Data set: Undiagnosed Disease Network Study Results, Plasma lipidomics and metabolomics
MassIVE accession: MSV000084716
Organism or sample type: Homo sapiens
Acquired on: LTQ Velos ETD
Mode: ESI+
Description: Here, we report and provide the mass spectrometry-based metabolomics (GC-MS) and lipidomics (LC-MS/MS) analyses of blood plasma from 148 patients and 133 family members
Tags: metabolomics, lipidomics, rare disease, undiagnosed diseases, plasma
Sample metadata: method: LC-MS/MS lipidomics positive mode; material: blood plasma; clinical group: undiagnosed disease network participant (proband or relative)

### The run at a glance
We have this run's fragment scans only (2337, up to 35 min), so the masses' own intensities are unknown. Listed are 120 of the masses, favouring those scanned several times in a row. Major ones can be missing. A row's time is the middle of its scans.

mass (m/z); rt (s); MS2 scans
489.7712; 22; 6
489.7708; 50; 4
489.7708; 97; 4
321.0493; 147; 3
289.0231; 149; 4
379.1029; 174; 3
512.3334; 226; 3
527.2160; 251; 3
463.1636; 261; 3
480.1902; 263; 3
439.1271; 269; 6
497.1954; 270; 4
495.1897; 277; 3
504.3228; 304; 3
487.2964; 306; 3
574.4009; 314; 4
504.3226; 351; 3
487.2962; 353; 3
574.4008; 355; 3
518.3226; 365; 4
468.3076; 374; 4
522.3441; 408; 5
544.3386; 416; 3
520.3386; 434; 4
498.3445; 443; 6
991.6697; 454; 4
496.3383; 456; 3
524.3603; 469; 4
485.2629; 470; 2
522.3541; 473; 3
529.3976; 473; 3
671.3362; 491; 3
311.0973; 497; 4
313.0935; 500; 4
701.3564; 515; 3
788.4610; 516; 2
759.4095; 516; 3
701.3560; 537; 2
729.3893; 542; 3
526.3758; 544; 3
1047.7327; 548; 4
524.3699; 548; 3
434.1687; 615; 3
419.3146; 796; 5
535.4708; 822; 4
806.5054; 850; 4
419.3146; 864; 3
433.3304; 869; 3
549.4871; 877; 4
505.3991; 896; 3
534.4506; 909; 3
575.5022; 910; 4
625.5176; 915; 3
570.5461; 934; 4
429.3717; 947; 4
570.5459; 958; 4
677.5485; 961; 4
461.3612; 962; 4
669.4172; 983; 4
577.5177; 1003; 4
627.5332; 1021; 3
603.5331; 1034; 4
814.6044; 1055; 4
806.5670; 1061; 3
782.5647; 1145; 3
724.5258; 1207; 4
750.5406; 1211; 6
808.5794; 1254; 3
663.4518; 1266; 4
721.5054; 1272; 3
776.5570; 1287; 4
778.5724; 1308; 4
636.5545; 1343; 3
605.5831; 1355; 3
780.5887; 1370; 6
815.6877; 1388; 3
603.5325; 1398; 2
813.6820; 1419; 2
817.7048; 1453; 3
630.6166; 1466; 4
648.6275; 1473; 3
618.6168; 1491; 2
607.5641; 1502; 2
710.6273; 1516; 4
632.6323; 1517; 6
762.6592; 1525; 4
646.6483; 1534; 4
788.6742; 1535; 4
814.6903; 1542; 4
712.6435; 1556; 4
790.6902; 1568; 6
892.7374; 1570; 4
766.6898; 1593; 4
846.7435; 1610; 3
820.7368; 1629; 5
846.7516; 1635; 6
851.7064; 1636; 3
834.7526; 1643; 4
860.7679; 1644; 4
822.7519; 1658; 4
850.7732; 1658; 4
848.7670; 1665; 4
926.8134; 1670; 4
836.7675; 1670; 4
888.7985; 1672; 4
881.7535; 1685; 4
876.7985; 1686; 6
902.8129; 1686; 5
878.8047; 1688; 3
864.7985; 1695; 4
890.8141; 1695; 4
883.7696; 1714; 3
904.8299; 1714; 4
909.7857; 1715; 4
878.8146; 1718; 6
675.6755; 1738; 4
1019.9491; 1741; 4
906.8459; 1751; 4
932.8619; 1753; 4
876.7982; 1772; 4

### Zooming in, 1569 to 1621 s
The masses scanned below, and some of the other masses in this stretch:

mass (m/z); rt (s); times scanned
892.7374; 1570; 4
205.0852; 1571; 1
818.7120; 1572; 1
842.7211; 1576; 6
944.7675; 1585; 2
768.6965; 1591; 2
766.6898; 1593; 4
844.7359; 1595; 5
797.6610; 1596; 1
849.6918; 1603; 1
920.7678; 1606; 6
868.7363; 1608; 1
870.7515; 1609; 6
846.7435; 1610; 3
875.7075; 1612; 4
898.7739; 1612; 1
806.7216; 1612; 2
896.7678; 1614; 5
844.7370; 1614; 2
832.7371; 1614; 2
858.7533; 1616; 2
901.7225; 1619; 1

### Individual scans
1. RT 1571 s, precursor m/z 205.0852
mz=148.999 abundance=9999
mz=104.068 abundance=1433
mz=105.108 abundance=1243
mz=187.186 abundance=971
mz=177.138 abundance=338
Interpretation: Best ion formula, uncertain: C12H13O3+. This scan alone may not settle the call. Some main peaks are unassigned, so the spectrum may be mixed.

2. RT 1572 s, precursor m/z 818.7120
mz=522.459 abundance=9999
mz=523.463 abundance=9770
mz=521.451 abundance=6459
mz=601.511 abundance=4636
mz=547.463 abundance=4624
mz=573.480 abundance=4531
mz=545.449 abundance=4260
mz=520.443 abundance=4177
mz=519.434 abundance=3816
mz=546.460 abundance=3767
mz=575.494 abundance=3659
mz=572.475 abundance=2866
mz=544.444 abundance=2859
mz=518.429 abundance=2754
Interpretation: Best ion formula, uncertain: C51H94NO6+. The selected precursor is its M+2 isotope peak.

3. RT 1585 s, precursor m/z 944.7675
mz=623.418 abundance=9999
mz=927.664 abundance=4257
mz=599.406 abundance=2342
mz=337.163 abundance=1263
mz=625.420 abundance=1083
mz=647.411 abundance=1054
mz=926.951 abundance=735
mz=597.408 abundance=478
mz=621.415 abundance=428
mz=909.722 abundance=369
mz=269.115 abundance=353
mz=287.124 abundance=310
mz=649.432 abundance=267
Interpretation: Best ion formula, uncertain: C61H102NO6+. Confidence 0.76.
Peak formulas, by exact mass: 337.163: C18H25O6+ | 621.415: C39H57O6+ | 623.418: C38H57NO6+•

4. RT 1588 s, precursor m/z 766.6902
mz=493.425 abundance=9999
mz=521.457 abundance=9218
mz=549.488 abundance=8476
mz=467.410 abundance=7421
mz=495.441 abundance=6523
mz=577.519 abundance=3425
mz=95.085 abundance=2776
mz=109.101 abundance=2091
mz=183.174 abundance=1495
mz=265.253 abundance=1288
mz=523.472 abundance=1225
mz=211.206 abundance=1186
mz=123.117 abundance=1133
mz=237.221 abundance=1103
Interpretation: Level 3: TG 44:1 | C47H88O6 | [M+NH4]+. Sum composition; the individual chains are not resolved.
Peak formulas, by exact mass: 95.085: C7H11+ | 109.101: C8H13+ | 123.117: C9H15+ | 183.174: C12H23O+ | 211.206: C14H27O+ | 237.221: C16H29O+ | 265.253: C18H33O+ | 467.410: C29H55O4+ | 493.425: C31H57O4+ | 495.441: C31H59O4+ | 521.457: C33H61O4+ | 523.472: C33H63O4+ | 549.488: C35H65O4+ | 577.519: C37H69O4+ (loss of C10H23NO2)

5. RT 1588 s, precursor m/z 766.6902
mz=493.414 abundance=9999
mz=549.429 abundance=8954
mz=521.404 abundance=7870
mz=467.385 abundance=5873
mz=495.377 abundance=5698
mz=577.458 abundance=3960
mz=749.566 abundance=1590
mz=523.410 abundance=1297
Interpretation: Best ion formula, uncertain: C47H92NO6+. Some main peaks are unassigned, so the spectrum may be mixed.

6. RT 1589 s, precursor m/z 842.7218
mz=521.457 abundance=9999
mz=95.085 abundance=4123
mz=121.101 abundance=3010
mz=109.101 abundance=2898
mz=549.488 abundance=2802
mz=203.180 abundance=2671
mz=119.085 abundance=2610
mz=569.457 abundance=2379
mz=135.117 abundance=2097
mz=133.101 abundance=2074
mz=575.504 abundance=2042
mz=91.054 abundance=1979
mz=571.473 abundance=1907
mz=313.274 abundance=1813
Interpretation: [M+NH4]+ of TG 50:5, C53H92O6 (rule-based lipid annotation).
Peak formulas, by exact mass: 91.054: C7H7+ | 95.085: C7H11+ | 109.101: C8H13+ | 119.085: C9H11+ | 121.101: C9H13+ | 133.101: C10H13+ | 135.117: C10H15+ | 203.180: C15H23+ | 313.274: C19H37O3+ | 521.457: C33H61O4+ | 549.488: C35H65O4+ | 569.457: C37H61O4+ | 571.473: C37H63O4+ | 575.504: C37H67O4+

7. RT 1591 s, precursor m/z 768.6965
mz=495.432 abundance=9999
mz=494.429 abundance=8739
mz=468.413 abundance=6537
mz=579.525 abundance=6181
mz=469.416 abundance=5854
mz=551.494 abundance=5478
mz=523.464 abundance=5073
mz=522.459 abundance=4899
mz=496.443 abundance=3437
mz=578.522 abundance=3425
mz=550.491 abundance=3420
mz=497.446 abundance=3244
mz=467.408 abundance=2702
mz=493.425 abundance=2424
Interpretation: Best ion formula, uncertain: C47H92NO6+. The selected precursor is its M+2 isotope peak.

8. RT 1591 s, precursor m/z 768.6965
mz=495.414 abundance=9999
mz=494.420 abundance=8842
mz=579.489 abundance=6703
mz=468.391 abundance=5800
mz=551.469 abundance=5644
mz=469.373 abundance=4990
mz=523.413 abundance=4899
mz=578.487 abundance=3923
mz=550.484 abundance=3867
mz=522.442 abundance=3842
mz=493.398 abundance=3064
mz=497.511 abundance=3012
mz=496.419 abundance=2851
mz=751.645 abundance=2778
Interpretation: Best ion formula, uncertain: C47H92NO6+. The selected precursor is its M+2 isotope peak.

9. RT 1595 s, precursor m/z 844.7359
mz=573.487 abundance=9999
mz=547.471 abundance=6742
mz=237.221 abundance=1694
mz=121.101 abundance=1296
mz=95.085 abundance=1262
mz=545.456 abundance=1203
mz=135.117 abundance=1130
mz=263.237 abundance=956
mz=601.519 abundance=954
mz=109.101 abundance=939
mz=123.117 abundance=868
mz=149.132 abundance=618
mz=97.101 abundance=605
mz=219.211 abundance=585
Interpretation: Lipid: TG 50:4 (C53H94O6, [M+NH4]+). Only the total of carbons and double bonds is known.
Peak formulas, by exact mass: 95.085: C7H11+ | 97.101: C7H13+ | 109.101: C8H13+ | 121.101: C9H13+ | 123.117: C9H15+ | 135.117: C10H15+ | 149.132: C11H17+ | 219.211: C16H27+ | 237.221: C16H29O+ | 263.237: C18H31O+ | 545.456: C35H61O4+ | 547.471: C35H63O4+ | 573.487: C37H65O4+ | 601.519: C39H69O4+

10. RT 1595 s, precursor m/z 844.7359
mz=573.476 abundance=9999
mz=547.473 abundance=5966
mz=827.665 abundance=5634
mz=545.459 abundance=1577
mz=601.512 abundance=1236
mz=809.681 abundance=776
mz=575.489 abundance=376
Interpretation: The ion is C53H98NO6+. Confidence 0.99. Likely class: Glycerolipids.
Peak formulas, by exact mass: 547.473: C35H63O4+ | 573.476: C36H63NO4+•

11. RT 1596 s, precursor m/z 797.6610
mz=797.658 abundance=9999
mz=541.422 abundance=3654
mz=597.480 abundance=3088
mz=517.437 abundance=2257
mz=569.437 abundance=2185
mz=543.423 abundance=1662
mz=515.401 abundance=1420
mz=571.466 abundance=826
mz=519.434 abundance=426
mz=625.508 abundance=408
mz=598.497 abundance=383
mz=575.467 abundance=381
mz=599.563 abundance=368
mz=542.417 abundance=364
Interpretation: Best ion formula, uncertain: C49H90NaO6+. This scan alone may not settle the call.

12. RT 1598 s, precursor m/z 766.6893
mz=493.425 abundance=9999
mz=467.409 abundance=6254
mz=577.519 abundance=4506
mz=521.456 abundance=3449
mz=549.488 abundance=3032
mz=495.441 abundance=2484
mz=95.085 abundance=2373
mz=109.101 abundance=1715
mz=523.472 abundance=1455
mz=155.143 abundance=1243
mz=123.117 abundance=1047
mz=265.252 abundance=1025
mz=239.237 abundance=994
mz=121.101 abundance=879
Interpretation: Level 3: TG 44:1 | C47H88O6 | [M+NH4]+.
Peak formulas, by exact mass: 95.085: C7H11+ | 109.101: C8H13+ | 121.101: C9H13+ | 123.117: C9H15+ | 155.143: C10H19O+ | 239.237: C16H31O+ | 265.252: C18H33O+ | 467.409: C29H55O4+ | 493.425: C31H57O4+ | 495.441: C31H59O4+ | 521.456: C33H61O4+ | 523.472: C33H63O4+ | 549.488: C35H65O4+ | 577.519: C37H69O4+ (loss of C10H23NO2)

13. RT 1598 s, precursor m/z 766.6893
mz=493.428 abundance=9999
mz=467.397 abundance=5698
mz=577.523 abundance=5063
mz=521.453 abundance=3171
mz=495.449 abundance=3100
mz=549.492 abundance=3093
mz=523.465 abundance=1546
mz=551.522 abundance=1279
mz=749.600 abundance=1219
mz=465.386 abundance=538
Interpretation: Best ion formula, uncertain: C47H92NO6+. This scan alone may not settle the call.

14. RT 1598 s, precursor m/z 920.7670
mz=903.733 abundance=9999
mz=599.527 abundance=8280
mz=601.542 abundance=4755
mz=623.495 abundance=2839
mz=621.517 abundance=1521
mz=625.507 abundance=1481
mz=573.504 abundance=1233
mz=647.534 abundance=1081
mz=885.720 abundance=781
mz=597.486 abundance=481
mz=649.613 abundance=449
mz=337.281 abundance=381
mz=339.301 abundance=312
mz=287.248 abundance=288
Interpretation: The ion is C59H102NO6+. Confidence 0.94. Likely class: Glycerolipids.
Peak formulas, by exact mass: 573.504: C41H65O+ | 597.486: C39H65O4+ | 599.527: C39H69NO3+• | 601.542: C36H73O6+ | 625.507: C40H67NO4+• | 649.613: C42H81O4+

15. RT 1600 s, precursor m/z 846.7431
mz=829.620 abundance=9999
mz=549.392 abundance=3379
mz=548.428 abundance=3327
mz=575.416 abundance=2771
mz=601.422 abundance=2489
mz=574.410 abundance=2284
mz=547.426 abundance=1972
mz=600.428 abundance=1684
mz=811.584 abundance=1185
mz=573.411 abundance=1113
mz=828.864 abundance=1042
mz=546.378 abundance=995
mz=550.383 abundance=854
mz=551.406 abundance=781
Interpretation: The ion is C53H98NO6+. The selected precursor is its M+2 isotope peak.

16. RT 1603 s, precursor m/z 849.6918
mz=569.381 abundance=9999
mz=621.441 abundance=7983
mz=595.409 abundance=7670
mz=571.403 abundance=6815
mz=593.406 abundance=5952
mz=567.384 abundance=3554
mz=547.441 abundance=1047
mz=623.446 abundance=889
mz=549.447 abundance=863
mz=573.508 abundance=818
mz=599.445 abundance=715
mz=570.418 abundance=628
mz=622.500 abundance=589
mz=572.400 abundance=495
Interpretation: The ion is C53H94NaO6+. This scan alone may not settle the call.

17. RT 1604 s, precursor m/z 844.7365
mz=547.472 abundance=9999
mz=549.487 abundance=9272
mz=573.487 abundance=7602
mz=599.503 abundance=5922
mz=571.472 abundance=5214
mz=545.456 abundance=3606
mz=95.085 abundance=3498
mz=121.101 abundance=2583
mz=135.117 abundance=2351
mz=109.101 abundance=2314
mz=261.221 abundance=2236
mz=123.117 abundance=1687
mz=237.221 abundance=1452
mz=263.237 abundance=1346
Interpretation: [M+NH4]+ of TG 50:4, C53H94O6 (rule-based lipid annotation). Only the total of carbons and double bonds is known.
Peak formulas, by exact mass: 95.085: C7H11+ | 109.101: C8H13+ | 121.101: C9H13+ | 123.117: C9H15+ | 135.117: C10H15+ | 237.221: C16H29O+ | 261.221: C18H29O+ | 263.237: C18H31O+ | 545.456: C35H61O4+ | 547.472: C35H63O4+ | 549.487: C35H65O4+ | 571.472: C37H63O4+ | 573.487: C37H65O4+ | 599.503: C39H67O4+

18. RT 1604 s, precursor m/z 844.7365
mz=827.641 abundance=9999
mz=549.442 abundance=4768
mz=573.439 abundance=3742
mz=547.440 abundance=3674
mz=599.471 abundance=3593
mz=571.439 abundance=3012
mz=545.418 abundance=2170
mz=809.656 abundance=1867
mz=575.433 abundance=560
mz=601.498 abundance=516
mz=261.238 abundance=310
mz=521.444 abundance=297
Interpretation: Best ion formula, uncertain: C53H98NO6+. Some main peaks are unassigned, so the spectrum may be mixed.

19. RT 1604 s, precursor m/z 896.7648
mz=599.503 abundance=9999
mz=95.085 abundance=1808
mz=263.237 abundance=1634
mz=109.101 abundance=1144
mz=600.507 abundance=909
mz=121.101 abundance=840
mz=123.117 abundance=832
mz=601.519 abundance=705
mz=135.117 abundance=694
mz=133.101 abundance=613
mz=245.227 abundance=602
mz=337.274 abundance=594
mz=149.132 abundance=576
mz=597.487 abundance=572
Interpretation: Lipid: TG 54:6 (C57H98O6, [M+NH4]+).
Peak formulas, by exact mass: 95.085: C7H11+ | 109.101: C8H13+ | 121.101: C9H13+ | 123.117: C9H15+ | 133.101: C10H13+ | 135.117: C10H15+ | 149.132: C11H17+ | 245.227: C18H29+ | 263.237: C18H31O+ | 337.274: C21H37O3+ | 597.487: C39H65O4+ | 599.503: C39H67O4+ | 601.519: C39H69O4+

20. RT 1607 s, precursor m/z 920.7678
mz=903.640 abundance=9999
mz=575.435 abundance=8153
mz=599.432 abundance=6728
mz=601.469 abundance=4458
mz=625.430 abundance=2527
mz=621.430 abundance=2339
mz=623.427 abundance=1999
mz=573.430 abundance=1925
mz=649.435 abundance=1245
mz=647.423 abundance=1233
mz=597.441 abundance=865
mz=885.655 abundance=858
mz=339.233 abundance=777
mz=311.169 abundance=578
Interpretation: Best ion formula, uncertain: C59H102NO6+.

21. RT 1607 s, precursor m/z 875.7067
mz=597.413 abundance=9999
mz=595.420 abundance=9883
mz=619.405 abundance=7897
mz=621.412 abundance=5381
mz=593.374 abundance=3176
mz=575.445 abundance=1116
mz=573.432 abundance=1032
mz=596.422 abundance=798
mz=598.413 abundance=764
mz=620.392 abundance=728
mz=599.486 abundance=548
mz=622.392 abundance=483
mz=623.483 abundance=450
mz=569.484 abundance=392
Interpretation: The ion is C55H96NaO6+. This scan alone may not settle the call.

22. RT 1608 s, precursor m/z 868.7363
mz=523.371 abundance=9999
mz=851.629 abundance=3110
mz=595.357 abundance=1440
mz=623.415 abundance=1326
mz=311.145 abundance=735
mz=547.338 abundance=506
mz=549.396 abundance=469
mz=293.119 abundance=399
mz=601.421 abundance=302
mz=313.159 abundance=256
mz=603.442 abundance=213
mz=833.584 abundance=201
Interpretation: Best ion formula, uncertain: C55H98NO6+. Some main peaks are unassigned, so the spectrum may be mixed.

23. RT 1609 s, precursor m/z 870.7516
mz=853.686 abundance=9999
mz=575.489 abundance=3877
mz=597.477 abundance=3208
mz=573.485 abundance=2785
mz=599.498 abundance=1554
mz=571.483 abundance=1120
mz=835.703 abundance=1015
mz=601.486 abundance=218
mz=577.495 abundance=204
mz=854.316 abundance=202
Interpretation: Best ion formula, uncertain: C55H100NO6+.

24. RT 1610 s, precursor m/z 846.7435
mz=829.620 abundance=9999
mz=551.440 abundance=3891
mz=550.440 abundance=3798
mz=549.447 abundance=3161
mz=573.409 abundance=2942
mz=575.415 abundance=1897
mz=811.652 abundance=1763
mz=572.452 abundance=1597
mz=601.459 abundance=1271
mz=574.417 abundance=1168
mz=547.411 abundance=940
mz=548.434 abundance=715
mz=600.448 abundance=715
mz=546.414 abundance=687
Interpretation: Best ion formula, uncertain: C53H98NO6+. The selected precursor is its M+2 isotope peak.

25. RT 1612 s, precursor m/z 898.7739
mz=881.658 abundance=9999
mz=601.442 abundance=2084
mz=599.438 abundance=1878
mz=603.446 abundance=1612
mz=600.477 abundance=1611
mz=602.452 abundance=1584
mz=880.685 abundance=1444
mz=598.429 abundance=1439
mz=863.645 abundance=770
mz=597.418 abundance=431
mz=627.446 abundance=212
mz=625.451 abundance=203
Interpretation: Best ion formula, uncertain: C57H102NO6+. The selected precursor is its M+2 isotope peak.

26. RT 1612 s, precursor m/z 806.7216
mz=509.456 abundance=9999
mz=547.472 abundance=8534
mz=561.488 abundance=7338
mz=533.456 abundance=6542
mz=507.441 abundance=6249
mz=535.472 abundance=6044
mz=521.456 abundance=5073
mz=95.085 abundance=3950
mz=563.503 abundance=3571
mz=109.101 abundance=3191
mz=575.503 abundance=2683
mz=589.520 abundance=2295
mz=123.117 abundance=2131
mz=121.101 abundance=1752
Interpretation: triacylglycerol; TG 47:2; C50H92O6; [M+NH4]+. Only the total of carbons and double bonds is known.
Peak formulas, by exact mass: 95.085: C7H11+ | 109.101: C8H13+ | 121.101: C9H13+ | 123.117: C9H15+ | 507.441: C32H59O4+ | 509.456: C32H61O4+ | 521.456: C33H61O4+ | 533.456: C34H61O4+ | 535.472: C34H63O4+ | 547.472: C35H63O4+ | 561.488: C36H65O4+ | 563.503: C36H67O4+ | 575.503: C37H67O4+ | 589.520: C38H69O4+

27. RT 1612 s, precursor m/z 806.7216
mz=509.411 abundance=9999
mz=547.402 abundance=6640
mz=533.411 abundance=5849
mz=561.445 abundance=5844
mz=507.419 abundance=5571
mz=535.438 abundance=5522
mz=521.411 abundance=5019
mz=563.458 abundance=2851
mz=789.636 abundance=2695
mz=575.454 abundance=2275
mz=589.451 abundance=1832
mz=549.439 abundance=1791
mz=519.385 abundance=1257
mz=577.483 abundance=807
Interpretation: Best ion formula, uncertain: C50H96NO6+. Some main peaks are unassigned, so the spectrum may be mixed.

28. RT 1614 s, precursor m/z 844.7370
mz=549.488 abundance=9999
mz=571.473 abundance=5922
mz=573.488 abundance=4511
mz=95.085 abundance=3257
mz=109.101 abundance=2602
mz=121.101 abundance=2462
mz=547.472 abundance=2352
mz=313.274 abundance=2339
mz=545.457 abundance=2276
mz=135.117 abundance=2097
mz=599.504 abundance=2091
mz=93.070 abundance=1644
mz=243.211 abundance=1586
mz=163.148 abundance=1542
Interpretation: Lipid: TG 50:4 (C53H94O6, [M+NH4]+).
Peak formulas, by exact mass: 93.070: C7H9+ | 95.085: C7H11+ | 109.101: C8H13+ | 121.101: C9H13+ | 135.117: C10H15+ | 163.148: C12H19+ | 243.211: C18H27+ | 313.274: C19H37O3+ | 545.457: C35H61O4+ | 547.472: C35H63O4+ | 549.488: C35H65O4+ | 571.473: C37H63O4+ | 573.488: C37H65O4+ | 599.504: C39H67O4+

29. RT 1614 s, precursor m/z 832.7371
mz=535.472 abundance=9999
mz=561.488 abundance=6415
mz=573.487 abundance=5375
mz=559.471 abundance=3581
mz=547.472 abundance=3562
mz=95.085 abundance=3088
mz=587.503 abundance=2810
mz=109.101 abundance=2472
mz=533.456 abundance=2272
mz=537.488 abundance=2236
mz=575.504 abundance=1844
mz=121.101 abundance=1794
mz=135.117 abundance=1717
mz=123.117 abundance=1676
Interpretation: Level 3: TG 49:3 | C52H94O6 | [M+NH4]+. Sum composition; the individual chains are not resolved.
Peak formulas, by exact mass: 95.085: C7H11+ | 109.101: C8H13+ | 121.101: C9H13+ | 123.117: C9H15+ | 135.117: C10H15+ | 533.456: C34H61O4+ | 535.472: C34H63O4+ | 537.488: C34H65O4+ | 547.472: C35H63O4+ | 559.471: C36H63O4+ | 561.488: C36H65O4+ | 573.487: C37H65O4+ | 575.504: C37H67O4+ | 587.503: C38H67O4+

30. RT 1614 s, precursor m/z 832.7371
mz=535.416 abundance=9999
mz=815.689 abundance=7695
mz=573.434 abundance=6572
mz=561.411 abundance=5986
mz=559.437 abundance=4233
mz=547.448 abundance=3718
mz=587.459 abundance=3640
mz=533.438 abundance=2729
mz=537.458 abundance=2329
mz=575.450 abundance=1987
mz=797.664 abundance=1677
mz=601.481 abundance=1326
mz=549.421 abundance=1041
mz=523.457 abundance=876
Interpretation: Best ion formula, uncertain: C52H98NO6+. Some main peaks are unassigned, so the spectrum may be mixed.

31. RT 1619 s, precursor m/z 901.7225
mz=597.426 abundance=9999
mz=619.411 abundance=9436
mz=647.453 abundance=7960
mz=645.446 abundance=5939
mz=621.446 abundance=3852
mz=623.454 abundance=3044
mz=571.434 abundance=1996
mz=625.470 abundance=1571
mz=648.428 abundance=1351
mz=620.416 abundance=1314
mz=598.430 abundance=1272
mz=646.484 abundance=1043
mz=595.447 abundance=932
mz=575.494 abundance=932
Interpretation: The ion is C57H98NaO6+. This scan alone may not settle the call.

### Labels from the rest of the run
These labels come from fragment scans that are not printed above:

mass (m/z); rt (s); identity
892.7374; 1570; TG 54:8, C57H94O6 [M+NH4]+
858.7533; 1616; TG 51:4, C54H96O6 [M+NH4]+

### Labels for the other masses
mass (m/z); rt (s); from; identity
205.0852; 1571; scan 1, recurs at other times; tentatively C12H13O3+ (the spectrum may be mixed) (perhaps background, or a peak's tail)
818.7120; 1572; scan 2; perhaps an isotope peak of C51H94NO6+
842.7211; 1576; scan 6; TG 50:5, C53H92O6 [M+NH4]+
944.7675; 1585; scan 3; tentatively C61H102NO6+
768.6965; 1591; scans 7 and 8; perhaps an isotope peak of C47H92NO6+
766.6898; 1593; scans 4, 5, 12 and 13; TG 44:1, C47H88O6 [M+NH4]+
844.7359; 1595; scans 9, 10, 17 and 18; TG 50:4, C53H94O6 [M+NH4]+
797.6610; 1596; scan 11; tentatively C49H90NaO6+
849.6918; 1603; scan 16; probably C53H94NaO6+
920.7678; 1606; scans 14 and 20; C59H102NO6+
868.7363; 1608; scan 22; tentatively C55H98NO6+ (the spectrum may be mixed)
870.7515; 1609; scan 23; tentatively C55H100NO6+
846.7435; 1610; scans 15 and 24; perhaps an isotope peak of C53H98NO6+
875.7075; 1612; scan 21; probably C55H96NaO6+
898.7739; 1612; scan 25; perhaps an isotope peak of C57H102NO6+
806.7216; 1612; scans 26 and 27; TG 47:2, C50H92O6 [M+NH4]+
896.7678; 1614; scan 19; TG 54:6, C57H98O6 [M+NH4]+
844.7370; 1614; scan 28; TG 50:4, C53H94O6 [M+NH4]+
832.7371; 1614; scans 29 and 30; TG 49:3, C52H94O6 [M+NH4]+
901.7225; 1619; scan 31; probably C57H98NaO6+